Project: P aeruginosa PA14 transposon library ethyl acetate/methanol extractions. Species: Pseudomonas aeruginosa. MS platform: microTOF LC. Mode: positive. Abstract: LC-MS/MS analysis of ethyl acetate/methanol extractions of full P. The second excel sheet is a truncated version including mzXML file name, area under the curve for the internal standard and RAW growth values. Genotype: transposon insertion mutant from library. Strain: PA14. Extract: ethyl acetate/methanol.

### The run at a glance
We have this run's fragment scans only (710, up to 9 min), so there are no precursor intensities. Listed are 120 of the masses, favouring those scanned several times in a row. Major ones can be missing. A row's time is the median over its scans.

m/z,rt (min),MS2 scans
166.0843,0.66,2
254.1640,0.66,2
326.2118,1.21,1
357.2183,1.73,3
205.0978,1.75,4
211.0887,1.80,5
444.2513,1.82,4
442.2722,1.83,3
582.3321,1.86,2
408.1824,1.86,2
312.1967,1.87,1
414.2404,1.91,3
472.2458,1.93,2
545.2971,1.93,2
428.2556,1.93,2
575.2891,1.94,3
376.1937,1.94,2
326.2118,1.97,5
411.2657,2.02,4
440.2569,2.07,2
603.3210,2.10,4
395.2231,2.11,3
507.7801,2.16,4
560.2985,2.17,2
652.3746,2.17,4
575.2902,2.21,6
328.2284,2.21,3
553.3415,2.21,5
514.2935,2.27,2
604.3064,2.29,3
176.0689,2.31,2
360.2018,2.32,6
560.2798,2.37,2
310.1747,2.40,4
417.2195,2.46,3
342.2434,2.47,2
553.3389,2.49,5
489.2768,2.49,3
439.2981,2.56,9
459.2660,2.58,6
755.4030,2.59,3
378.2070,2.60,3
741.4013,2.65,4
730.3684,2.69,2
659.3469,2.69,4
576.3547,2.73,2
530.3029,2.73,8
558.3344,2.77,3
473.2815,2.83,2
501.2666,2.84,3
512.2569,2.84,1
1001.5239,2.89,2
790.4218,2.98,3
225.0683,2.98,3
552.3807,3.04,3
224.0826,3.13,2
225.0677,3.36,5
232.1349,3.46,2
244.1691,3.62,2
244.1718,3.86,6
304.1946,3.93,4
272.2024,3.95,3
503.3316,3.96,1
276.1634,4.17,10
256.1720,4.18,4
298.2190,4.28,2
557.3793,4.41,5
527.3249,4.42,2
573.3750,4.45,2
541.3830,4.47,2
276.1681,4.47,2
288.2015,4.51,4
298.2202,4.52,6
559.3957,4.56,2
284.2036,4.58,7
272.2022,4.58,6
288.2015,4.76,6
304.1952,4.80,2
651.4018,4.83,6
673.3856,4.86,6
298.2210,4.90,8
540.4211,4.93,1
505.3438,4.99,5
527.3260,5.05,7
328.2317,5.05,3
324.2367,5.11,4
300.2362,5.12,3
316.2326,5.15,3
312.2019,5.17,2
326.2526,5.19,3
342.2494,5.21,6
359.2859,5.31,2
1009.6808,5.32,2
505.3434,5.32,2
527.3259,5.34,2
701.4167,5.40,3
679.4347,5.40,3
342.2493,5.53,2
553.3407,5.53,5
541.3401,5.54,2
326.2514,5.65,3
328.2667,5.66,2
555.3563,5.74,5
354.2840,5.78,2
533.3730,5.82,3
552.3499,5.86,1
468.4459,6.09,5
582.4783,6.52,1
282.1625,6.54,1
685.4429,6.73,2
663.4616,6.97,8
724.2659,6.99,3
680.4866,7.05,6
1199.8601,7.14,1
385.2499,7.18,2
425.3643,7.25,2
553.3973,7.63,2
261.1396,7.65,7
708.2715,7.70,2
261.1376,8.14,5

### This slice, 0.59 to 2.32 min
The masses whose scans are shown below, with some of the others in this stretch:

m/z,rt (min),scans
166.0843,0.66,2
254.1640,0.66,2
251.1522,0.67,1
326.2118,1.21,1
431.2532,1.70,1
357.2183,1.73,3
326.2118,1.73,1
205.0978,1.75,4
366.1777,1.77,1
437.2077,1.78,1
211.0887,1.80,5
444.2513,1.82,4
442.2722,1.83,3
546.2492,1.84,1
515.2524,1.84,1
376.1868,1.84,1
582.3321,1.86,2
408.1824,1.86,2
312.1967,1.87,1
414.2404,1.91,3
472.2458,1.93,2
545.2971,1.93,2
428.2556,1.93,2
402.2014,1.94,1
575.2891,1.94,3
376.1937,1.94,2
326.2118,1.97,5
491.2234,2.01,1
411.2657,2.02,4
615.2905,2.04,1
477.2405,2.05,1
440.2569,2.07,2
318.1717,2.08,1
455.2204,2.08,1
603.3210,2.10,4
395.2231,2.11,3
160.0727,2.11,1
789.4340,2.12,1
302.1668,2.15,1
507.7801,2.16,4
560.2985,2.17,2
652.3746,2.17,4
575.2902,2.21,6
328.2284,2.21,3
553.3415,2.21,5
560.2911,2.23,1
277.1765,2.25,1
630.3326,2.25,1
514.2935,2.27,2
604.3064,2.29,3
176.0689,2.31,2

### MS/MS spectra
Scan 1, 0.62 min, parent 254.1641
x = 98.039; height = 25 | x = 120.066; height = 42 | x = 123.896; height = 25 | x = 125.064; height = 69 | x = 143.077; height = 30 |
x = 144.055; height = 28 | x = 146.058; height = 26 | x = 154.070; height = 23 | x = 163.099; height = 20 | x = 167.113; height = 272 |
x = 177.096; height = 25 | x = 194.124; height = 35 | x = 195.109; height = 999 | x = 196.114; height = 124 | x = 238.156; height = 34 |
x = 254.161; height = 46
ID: Ion formula probably C11H20N5O2+. This scan alone may not settle the call.
Chance of each structure for C11H19N5O2 [M+H]+: 26% Verpacamide A, NC(N)=NCCCC1NC(=O)C2CCCN2C1=O | 74% other

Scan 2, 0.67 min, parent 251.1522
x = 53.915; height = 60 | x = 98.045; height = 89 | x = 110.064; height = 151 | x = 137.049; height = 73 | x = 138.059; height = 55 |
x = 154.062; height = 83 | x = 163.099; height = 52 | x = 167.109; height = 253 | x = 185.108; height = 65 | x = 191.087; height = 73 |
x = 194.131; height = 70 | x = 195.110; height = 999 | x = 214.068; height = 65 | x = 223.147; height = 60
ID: The ion is C12H19N4O2+. This scan alone may not settle the call. Much of the strong signal is not assigned to this ion.

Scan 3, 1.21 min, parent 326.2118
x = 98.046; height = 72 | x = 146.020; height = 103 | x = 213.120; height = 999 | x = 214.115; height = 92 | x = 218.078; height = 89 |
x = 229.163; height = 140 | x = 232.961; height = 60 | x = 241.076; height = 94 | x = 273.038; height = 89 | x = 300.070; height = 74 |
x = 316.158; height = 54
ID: Ion formula probably C16H28N3O4+. This scan alone may not settle the call. Much of the strong signal is not assigned to this ion.

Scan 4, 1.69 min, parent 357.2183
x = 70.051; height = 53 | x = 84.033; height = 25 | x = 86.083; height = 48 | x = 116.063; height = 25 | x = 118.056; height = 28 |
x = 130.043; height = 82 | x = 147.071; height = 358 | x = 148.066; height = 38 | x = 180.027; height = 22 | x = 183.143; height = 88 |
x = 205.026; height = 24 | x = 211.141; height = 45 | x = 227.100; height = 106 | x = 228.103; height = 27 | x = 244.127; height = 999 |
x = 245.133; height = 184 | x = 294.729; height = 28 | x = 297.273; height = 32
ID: [M+H]+ of C16H28N4O5; a weak lead is Ile-Pro-Gln, CCC(C)C(N)C(=O)N1CCCC1C(=O)NC(CCC(N)=O)C(=O)O or something close to it.
Chance of each structure for C16H28N4O5 [M+H]+: 26% Ile-Pro-Gln, CCC(C)C(N)C(=O)N1CCCC1C(=O)NC(CCC(N)=O)C(=O)O | 15% Leu-Pro-Gln, CC(C)CC(N)C(=O)N1CCCC1C(=O)NC(CCC(N)=O)C(=O)O | 59% other
Annotated peaks: 244.127: C10H18N3O4+ | 211.141: C6H19N4O4+

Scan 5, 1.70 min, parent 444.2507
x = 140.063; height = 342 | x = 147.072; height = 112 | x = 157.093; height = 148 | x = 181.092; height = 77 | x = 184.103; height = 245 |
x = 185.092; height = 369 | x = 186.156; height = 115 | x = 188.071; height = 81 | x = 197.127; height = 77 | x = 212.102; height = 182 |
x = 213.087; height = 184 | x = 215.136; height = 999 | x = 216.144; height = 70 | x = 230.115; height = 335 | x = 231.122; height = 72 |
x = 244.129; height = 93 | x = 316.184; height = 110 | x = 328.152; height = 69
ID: C19H34N5O7+; most likely C19H33N5O7 as [M+H]+. No structure assigned. This scan alone may not settle the call.
Chance of each structure for C19H33N5O7 [M+H]+: 10% CC(C)C(NC(=O)C1CCCN1C(=O)C(NC(=O)C(N)CCC(N)=O)C(C)O)C(=O)O (in silico) | 90% other
Annotated peaks: 328.152: C14H22N3O6+ | 244.129: C10H18N3O4+ | 216.144: C8H18N5O2+ | 213.087: C9H13N2O4+ | 212.102: C9H14N3O3+ | 188.071: C11H10NO2+ | 185.092: C8H13N2O3+ | 181.092: C4H13N4O4+

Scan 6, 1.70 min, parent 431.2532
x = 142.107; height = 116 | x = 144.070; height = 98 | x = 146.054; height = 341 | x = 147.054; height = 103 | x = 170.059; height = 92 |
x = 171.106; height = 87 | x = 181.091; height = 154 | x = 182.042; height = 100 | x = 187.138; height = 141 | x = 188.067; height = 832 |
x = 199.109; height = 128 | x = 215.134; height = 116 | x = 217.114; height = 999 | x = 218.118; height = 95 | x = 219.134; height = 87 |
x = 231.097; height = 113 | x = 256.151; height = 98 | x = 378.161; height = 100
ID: Ion formula probably C24H35N2O5+. This scan alone may not settle the call. Much of the strong signal is not assigned to this ion.

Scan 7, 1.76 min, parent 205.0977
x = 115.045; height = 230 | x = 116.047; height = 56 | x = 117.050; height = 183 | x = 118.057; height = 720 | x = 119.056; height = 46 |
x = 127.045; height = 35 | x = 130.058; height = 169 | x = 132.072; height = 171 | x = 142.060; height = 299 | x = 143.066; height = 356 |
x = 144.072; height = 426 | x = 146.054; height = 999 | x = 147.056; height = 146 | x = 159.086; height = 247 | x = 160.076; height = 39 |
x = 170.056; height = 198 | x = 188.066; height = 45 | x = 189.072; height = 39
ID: The ion is C11H13N2O2+. This scan alone may not settle the call. Much of the strong signal is not assigned to this ion.

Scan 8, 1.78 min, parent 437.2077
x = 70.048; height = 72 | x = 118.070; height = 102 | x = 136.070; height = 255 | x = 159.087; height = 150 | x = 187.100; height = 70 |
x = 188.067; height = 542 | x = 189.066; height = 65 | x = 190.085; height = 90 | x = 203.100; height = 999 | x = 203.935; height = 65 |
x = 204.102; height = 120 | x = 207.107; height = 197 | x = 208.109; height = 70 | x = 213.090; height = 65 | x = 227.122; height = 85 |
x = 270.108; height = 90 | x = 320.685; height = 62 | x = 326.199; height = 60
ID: C20H29N4O7+; most likely C20H28N4O7 as [M+H]+. No structure assigned. This scan alone may not settle the call.
Chance of each structure for C20H28N4O7 [M+H]+: 17% CC(N)C(=O)NC(Cc1ccc(O)cc1)C(=O)N1CCCC1C(=O)NC(CO)C(=O)O (in silico) | 83% other
Annotated peaks: 326.199: C17H28NO5+ | 270.108: C11H16N3O5+ | 227.122: C7H19N2O6+ | 213.090: C14H13O2+ | 207.107: C6H15N4O4+ | 203.100: C8H15N2O4+ | 189.066: C10H9N2O2+ | 188.067: C6H10N3O4+ | 159.087: C5H11N4O2+ | 136.070: C3H10N3O3+

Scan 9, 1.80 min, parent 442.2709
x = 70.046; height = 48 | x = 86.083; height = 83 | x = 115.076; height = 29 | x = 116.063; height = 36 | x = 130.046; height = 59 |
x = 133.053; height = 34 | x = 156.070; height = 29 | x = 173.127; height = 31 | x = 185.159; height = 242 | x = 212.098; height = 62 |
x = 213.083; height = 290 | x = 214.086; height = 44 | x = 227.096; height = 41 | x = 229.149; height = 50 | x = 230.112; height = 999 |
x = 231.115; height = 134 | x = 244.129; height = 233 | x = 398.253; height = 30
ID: Ion formula probably C20H36N5O6+. This scan alone may not settle the call.
Chance of each structure for C20H35N5O6 [M+H]+: 7% CCC(C)C(N)C(=O)NC(C(=O)N1CCCC1C(=O)NC(CC(N)=O)C(=O)O)C(C)C (in silico) | 3% CC(C)CC(N)C(=O)NC(C(=O)N1CCCC1C(=O)NC(CC(N)=O)C(=O)O)C(C)C (in silico) | 90% other
Annotated peaks: 244.129: C10H18N3O4+ | 227.096: C5H15N4O6+ | 213.083: C4H13N4O6+

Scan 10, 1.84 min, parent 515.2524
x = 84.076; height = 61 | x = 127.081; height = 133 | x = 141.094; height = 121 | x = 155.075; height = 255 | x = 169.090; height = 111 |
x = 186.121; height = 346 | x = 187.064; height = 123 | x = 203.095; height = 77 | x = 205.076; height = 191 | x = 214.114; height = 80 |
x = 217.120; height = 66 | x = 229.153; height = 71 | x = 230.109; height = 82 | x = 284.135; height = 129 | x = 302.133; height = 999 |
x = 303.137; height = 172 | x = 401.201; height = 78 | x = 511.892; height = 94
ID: C21H35N6O9+; most likely C21H34N6O9 as [M+H]+. No structure assigned. This scan alone may not settle the call.
Annotated peaks: 229.153: C11H21N2O3+ | 205.076: C14H9N2+

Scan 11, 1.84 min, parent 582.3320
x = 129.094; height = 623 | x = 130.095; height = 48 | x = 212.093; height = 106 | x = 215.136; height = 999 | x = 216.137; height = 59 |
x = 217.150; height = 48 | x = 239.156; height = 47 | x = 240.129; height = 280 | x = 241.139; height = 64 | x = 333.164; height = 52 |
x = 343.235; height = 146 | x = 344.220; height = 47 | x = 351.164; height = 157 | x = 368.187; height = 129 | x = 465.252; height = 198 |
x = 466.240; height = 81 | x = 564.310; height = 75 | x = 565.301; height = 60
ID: C26H44N7O8+; most likely C26H43N7O8 as [M+H]+. No structure assigned. This scan alone may not settle the call.
Chance of each structure for C26H43N7O8 [M+H]+: 12% CC(C)C(NC(=O)C1CCCN1C(=O)C(CCCCN)NC(=O)C(CCC(N)=O)NC(=O)C1CCC(=O)N1)C(=O)O (in silico) | 88% other
Annotated peaks: 565.301: C26H41N6O8+ (loss of NH3) | 564.310: C26H42N7O7+ (loss of H2O) | 368.187: C11H26N7O7+ | 240.129: C6H18N5O5+ | 239.156: C16H19N2+

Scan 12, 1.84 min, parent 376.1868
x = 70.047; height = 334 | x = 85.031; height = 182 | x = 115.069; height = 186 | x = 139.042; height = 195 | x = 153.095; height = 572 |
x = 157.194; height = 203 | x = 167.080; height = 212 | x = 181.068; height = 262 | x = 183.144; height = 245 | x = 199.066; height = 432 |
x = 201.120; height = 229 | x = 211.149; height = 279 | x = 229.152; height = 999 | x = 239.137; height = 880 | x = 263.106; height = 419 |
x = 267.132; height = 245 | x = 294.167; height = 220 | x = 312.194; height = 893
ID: Ion formula probably C19H26N3O5+. This scan alone may not settle the call.
Chance of each structure for C19H25N3O5 [M+H]+: 24% Pro-Tyr-Pro, O=C(NC(Cc1ccc(O)cc1)C(=O)N1CCCC1C(=O)O)C1CCCN1 | 76% other
Annotated peaks: 294.167: C16H24NO4+ (loss of C3H2N2O) | 267.132: C13H19N2O4+ | 263.106: C18H15O2+ | 239.137: C12H19N2O3+ | 229.152: C11H21N2O3+ | 211.149: C16H19+

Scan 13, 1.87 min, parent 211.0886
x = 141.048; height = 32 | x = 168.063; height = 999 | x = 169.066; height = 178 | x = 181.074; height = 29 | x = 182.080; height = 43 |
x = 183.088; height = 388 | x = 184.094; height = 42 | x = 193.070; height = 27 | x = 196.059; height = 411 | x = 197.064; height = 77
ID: Ion formula probably C13H11N2O+. This scan alone may not settle the call. Much of the strong signal is not assigned to this ion.

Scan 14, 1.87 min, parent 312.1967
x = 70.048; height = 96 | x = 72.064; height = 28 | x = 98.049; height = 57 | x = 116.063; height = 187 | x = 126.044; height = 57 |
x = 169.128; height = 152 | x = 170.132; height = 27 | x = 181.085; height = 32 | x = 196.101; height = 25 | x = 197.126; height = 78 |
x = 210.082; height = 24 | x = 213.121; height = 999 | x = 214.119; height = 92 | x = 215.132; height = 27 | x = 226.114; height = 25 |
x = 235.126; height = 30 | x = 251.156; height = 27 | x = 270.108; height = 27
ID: Ion formula probably C20H26NO2+. This scan alone may not settle the call. Much of the strong signal is not assigned to this ion.

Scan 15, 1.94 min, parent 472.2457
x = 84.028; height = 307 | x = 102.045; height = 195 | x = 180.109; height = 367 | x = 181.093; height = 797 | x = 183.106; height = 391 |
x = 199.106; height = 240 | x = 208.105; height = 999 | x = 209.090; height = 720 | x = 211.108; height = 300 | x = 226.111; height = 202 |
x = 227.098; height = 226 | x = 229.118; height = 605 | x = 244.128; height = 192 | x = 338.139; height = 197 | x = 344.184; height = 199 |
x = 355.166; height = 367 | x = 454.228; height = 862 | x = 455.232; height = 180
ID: Ion formula probably C20H34N5O8+. This scan alone may not settle the call.
Annotated peaks: 454.228: C20H32N5O7+ (loss of H2O) | 244.128: C10H18N3O4+ | 229.118: C10H17N2O4+ | 227.098: C5H15N4O6+ | 226.111: C12H12N5+ | 211.108: C10H15N2O3+ | 208.105: C5H14N5O4+ | 181.093: C4H13N4O4+

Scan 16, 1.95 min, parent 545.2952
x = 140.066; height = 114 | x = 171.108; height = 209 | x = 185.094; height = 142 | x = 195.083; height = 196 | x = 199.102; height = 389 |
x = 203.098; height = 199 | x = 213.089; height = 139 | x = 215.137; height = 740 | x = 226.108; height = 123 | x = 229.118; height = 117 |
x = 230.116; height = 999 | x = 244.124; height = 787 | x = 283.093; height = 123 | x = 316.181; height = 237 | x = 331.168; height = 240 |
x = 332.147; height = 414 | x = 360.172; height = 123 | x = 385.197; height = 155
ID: C23H41N6O9+; most likely C23H40N6O9 as [M+H]+. No structure assigned. This scan alone may not settle the call.
Chance of each structure for C23H40N6O9 [M+H]+: 19% CC(C)C(NC(=O)C1CCCN1C(=O)C(NC(=O)C(CCC(N)=O)NC(=O)C(N)C(C)O)C(C)O)C(=O)O (in silico) | 81% other
Annotated peaks: 332.147: C13H22N3O7+ | 331.168: C11H27N2O9+ | 316.181: C9H26N5O7+ | 244.124: C5H18N5O6+ | 199.102: C4H15N4O5+

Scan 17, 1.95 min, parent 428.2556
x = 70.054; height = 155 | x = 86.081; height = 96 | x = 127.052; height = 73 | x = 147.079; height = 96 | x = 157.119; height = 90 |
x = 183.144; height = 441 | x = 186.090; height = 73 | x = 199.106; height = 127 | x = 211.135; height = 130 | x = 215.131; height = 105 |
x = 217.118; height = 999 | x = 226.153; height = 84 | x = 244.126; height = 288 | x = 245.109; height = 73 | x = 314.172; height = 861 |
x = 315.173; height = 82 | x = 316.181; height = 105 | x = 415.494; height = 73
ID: C19H34N5O6+; most likely C19H33N5O6 as [M+H]+. No structure assigned. This scan alone may not settle the call.
Chance of each structure for C19H33N5O6 [M+H]+: 9% CCC(C)C(NC(=O)C(C)N)C(=O)N1CCCC1C(=O)NC(CCC(N)=O)C(=O)O (in silico) | 6% CC(C)CC(NC(=O)C(C)N)C(=O)N1CCCC1C(=O)NC(CCC(N)=O)C(=O)O (in silico) | 85% other
Annotated peaks: 314.172: C14H24N3O5+ | 244.126: C5H18N5O6+ | 217.118: C9H17N2O4+ | 147.079: C10H11O+ | 127.052: C10H7+

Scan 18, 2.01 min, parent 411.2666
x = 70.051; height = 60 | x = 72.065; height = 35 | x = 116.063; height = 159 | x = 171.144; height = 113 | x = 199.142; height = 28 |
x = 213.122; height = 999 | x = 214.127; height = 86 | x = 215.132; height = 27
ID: [M+H]+ of C20H34N4O5; probably CC(C)C(N)C(=O)NC(C(=O)N1CCCC1C(=O)N1CCCC1C(=O)O)C(C)C or a near isomer.

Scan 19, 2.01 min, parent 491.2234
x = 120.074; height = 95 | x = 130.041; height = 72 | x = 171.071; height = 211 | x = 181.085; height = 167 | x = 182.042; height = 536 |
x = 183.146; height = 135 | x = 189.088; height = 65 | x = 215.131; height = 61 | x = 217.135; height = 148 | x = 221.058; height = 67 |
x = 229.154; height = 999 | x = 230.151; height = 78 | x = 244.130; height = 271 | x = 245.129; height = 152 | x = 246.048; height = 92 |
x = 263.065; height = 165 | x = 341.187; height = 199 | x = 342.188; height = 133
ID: C20H35N4O8S+; most likely C20H34N4O8S as [M+H]+. No structure assigned. This scan alone may not settle the call.
Annotated peaks: 244.130: C10H18N3O4+ | 230.151: C10H20N3O3+ | 229.154: C11H21N2O3+ | 189.088: C7H13N2O4+ | 182.042: C3H8N3O6+ | 181.085: C10H13O3+

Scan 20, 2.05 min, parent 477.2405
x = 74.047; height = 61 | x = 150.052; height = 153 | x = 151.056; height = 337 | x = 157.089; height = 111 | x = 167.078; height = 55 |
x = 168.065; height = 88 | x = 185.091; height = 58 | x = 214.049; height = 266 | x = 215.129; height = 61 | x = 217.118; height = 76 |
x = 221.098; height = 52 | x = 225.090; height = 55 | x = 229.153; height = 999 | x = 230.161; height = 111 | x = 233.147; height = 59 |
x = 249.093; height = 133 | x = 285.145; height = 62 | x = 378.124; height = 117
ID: C20H37N4O7S+; most likely C20H36N4O7S as [M+H]+. No structure assigned. This scan alone may not settle the call.
Chance of each structure for C20H36N4O7S [M+H]+: 7% CCC(C)C(NC(=O)C1CCCN1C(=O)C(CCS(C)=O)NC(=O)C(N)C(C)O)C(=O)O (in silico) | 3% CC(C)CC(NC(=O)C1CCCN1C(=O)C(CCS(C)=O)NC(=O)C(N)C(C)O)C(=O)O (in silico) | 90% other
Annotated peaks: 233.147: C10H21N2O4+ | 229.153: C11H21N2O3+ | 217.118: C9H17N2O4+ | 185.091: C8H13N2O3+ | 168.065: C8H10NO3+

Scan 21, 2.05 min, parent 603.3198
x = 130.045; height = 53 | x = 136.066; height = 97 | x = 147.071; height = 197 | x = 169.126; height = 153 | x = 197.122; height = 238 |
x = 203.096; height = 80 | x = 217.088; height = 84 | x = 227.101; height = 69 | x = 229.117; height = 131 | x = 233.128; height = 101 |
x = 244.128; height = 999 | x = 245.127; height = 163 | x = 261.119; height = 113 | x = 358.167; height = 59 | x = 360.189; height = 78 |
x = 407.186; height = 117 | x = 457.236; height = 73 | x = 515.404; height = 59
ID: Ion formula probably C29H43N6O8+. This scan alone may not settle the call.
Chance of each structure for C29H42N6O8 [M+H]+: 25% CC(C)C(N)C(=O)N1CCCC1C(=O)NC(Cc1ccc(O)cc1)C(=O)N1CCCC1C(=O)NC(CCC(N)=O)C(=O)O | 4% CC(C)C(NC(=O)C1CCCN1)C(=O)NC(Cc1ccc(O)cc1)C(=O)NC(CCC(N)=O)C(=O)N1CCCC1C(=O)O (in silico) | 71% other
Annotated peaks: 358.167: C20H24NO5+ | 261.119: C9H17N4O5+ | 245.127: C14H17N2O2+ | 233.128: C13H17N2O2+

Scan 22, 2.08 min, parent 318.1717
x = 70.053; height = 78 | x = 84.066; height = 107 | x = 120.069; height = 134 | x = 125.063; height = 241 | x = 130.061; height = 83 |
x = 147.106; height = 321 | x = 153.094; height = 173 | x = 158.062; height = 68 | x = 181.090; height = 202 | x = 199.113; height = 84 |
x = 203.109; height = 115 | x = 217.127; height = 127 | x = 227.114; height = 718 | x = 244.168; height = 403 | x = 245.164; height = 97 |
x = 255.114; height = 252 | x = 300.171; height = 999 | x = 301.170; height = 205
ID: Ion formula probably C18H24NO4+. This scan alone may not settle the call. Much of the strong signal is not assigned to this ion.

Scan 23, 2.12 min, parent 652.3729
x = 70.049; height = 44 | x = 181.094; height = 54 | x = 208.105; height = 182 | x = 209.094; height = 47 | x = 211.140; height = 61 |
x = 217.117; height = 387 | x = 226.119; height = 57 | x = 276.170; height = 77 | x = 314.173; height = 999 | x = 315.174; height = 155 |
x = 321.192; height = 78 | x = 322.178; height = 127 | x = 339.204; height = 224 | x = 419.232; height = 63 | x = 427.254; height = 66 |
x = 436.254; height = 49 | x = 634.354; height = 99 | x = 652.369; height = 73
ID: C30H50N7O9+; most likely C30H49N7O9 as [M+H]+. No structure assigned.
Chance of each structure for C30H49N7O9 [M+H]+: 13% CC(C)CC(NC(=O)C1CCCN1C(=O)C(N)CCC(N)=O)C(=O)N1CCCC1C(=O)N1CCCC1C(=O)NC(C(=O)O)C(C)O (in silico) | 87% other
Annotated peaks: 652.369: C30H50N7O9+ precursor | 634.354: C30H48N7O8+ (loss of H2O) | 276.170: C15H22N3O2+ | 226.119: C10H16N3O3+ | 211.140: C6H19N4O4+

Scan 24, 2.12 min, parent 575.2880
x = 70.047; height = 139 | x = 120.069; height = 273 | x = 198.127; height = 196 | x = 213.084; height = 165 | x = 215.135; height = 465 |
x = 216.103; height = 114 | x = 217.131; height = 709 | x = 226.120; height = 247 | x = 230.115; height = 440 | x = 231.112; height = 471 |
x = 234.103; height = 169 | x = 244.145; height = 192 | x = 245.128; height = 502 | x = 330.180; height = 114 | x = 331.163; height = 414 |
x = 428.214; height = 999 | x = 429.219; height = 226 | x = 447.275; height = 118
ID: [M+H]+ of C27H38N6O8; a weak lead is NC(=O)CCC(NC(=O)C1CCCN1C(=O)C1CCCN1C(=O)C(N)Cc1ccccc1)C(=O)NC(CO)C(=O)O or something close to it. This scan alone may not settle the call.
Annotated peaks: 245.128: C14H17N2O2+ | 244.145: C14H18N3O+ | 234.103: C15H12N3+ | 231.112: C13H15N2O2+ | 230.115: C9H16N3O4+ | 216.103: C13H14NO2+ | 198.127: C14H16N+

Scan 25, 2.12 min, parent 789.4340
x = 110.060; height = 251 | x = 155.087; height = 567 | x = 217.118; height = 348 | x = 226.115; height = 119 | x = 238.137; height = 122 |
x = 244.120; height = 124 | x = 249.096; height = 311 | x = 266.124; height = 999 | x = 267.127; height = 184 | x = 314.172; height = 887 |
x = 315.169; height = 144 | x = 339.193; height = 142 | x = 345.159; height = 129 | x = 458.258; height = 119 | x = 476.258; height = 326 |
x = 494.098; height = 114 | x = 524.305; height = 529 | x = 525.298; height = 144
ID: Ion formula probably C36H57N10O10+. This scan alone may not settle the call.
Annotated peaks: 494.098: C16H16N9O10+ | 155.087: C12H11+ | 110.060: C6H8NO+

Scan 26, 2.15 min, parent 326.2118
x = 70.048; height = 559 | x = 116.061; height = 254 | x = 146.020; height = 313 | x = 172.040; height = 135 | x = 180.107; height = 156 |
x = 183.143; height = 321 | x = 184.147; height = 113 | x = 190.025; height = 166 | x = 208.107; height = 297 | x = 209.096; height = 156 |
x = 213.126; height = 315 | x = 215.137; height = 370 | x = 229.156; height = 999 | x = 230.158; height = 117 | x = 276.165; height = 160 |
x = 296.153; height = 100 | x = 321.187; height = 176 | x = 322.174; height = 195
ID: Ion formula probably C16H28N3O4+. This scan alone may not settle the call.
Chance of each structure for C16H27N3O4 [M+H]+: 15% Ile-Pro-Pro, CCC(C)C(N)C(=O)N1CCCC1C(=O)N1CCCC1C(=O)O | 14% Leu-Pro-Pro, CC(C)CC(N)C(=O)N1CCCC1C(=O)N1CCCC1C(=O)O | 6% Pro-Ile-Pro, CCC(C)C(NC(=O)C1CCCN1)C(=O)N1CCCC1C(=O)O | 3% Pro-Leu-Pro, CC(C)CC(NC(=O)C1CCCN1)C(=O)N1CCCC1C(=O)O | 62% other
Annotated peaks: 229.156: C11H21N2O3+ (loss of C5H7NO) | 215.137: C10H19N2O3+ | 208.107: C10H14N3O2+ | 172.040: C10H6NO2+ | 146.020: C3H4N3O4+

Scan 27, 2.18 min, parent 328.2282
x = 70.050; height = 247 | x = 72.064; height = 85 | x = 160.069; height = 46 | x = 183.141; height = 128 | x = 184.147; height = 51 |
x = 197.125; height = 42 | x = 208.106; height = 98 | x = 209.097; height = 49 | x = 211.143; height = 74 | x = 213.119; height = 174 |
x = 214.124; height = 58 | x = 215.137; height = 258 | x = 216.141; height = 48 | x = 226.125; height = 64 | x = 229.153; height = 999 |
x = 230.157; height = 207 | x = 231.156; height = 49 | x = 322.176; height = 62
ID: Ion formula probably C21H30NO2+. The call may need more than this one scan. Much of the strong signal is not assigned to this ion.

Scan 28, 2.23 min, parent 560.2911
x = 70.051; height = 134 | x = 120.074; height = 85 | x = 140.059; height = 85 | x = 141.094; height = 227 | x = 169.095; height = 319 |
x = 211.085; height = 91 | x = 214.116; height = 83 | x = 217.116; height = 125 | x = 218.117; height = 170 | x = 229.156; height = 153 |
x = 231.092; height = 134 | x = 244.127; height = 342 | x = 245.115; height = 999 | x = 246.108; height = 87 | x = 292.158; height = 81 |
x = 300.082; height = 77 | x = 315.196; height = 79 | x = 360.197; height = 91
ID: C24H42N5O10+; most likely C24H41N5O10 as [M+H]+. No structure assigned. Likely class: Polypeptides. This scan alone may not settle the call.
Chance of each structure for C24H41N5O10 [M+H]+: 11% CCC(C)C(NC(=O)C(CCC(=O)O)NC(=O)C(N)C(C)O)C(=O)N1CCCC1C(=O)NC(C(=O)O)C(C)O (in silico) | 7% CC(C)CC(NC(=O)C(CCC(=O)O)NC(=O)C(N)C(C)O)C(=O)N1CCCC1C(=O)NC(C(=O)O)C(C)O (in silico) | 82% other
Annotated peaks: 360.197: C12H30N3O9+ | 315.196: C20H27O3+ | 246.108: C9H16N3O5+ | 229.156: C11H21N2O3+ | 218.117: C13H16NO2+ | 211.085: C13H11N2O+

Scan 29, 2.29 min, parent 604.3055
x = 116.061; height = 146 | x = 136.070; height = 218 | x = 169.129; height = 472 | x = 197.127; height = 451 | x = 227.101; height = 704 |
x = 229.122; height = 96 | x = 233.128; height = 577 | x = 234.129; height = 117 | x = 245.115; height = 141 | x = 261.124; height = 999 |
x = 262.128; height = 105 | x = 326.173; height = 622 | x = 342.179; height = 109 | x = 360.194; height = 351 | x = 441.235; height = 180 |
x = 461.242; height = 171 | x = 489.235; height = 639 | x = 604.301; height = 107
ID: [M+H]+ of C29H41N5O9; probably beta-casochemotide-1, CC(C)C(NC(=O)C1CCCN1C(=O)C(N)Cc1ccc(O)cc1)C(=O)NC(CCC(=O)O)C(=O)N1CCCC1C(=O)O or a near isomer.
Annotated peaks: 604.301: C29H42N5O9+ precursor | 489.235: C24H33N4O7+ | 261.124: C14H17N2O3+ | 233.128: C13H17N2O2+ | 229.122: C15H17O2+ | 227.101: C10H15N2O4+

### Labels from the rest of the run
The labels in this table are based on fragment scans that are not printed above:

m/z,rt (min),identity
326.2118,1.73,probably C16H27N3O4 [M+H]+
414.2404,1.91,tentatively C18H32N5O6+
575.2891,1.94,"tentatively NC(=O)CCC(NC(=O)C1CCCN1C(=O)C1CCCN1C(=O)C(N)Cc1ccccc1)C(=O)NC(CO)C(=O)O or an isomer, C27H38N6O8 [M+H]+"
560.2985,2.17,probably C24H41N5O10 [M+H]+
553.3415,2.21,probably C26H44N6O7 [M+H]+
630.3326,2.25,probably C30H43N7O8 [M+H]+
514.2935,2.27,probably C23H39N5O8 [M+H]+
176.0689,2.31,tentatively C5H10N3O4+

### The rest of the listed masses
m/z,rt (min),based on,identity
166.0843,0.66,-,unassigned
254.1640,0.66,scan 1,tentatively C11H20N5O2+
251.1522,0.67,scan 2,probably C12H19N4O2+ (the spectrum may be mixed)
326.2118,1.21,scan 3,tentatively C16H28N3O4+ (the spectrum may be mixed)
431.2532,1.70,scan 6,tentatively C24H35N2O5+ (the spectrum may be mixed)
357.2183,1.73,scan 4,"tentatively Ile-Pro-Gln or an isomer, C16H28N4O5 [M+H]+"
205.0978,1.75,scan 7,probably C11H13N2O2+ (the spectrum may be mixed)
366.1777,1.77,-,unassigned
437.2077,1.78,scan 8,probably C20H28N4O7 [M+H]+
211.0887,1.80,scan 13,tentatively C13H11N2O+ (the spectrum may be mixed)
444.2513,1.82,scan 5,probably C19H33N5O7 [M+H]+
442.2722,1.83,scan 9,tentatively C20H36N5O6+
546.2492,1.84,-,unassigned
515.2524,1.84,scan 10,probably C21H34N6O9 [M+H]+
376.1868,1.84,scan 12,tentatively C19H26N3O5+
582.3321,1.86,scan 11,probably C26H43N7O8 [M+H]+
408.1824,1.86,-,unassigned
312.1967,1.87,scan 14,tentatively C20H26NO2+ (the spectrum may be mixed)
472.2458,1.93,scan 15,tentatively C20H34N5O8+
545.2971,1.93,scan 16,probably C23H40N6O9 [M+H]+
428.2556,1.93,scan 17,probably C19H33N5O6 [M+H]+
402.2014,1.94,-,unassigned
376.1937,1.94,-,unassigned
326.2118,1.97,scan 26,tentatively C16H28N3O4+
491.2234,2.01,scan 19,probably C20H34N4O8S [M+H]+
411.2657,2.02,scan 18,"likely CC(C)C(N)C(=O)NC(C(=O)N1CCCC1C(=O)N1CCCC1C(=O)O)C(C)C or an isomer, C20H34N4O5 [M+H]+"
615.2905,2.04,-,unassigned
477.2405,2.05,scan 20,probably C20H36N4O7S [M+H]+
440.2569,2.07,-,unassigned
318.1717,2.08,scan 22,tentatively C18H24NO4+ (the spectrum may be mixed)
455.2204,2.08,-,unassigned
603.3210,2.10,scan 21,tentatively C29H43N6O8+
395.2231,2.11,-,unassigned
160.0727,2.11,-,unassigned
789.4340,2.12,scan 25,tentatively C36H57N10O10+
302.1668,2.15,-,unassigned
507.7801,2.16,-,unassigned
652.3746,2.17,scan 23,probably C30H49N7O9 [M+H]+
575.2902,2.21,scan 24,"tentatively NC(=O)CCC(NC(=O)C1CCCN1C(=O)C1CCCN1C(=O)C(N)Cc1ccccc1)C(=O)NC(CO)C(=O)O or an isomer, C27H38N6O8 [M+H]+"
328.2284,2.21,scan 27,tentatively C21H30NO2+ (the spectrum may be mixed)
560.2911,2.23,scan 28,probably C24H41N5O10 [M+H]+
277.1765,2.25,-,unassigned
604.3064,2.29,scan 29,"likely beta-casochemotide-1 or an isomer, C29H41N5O9 [M+H]+"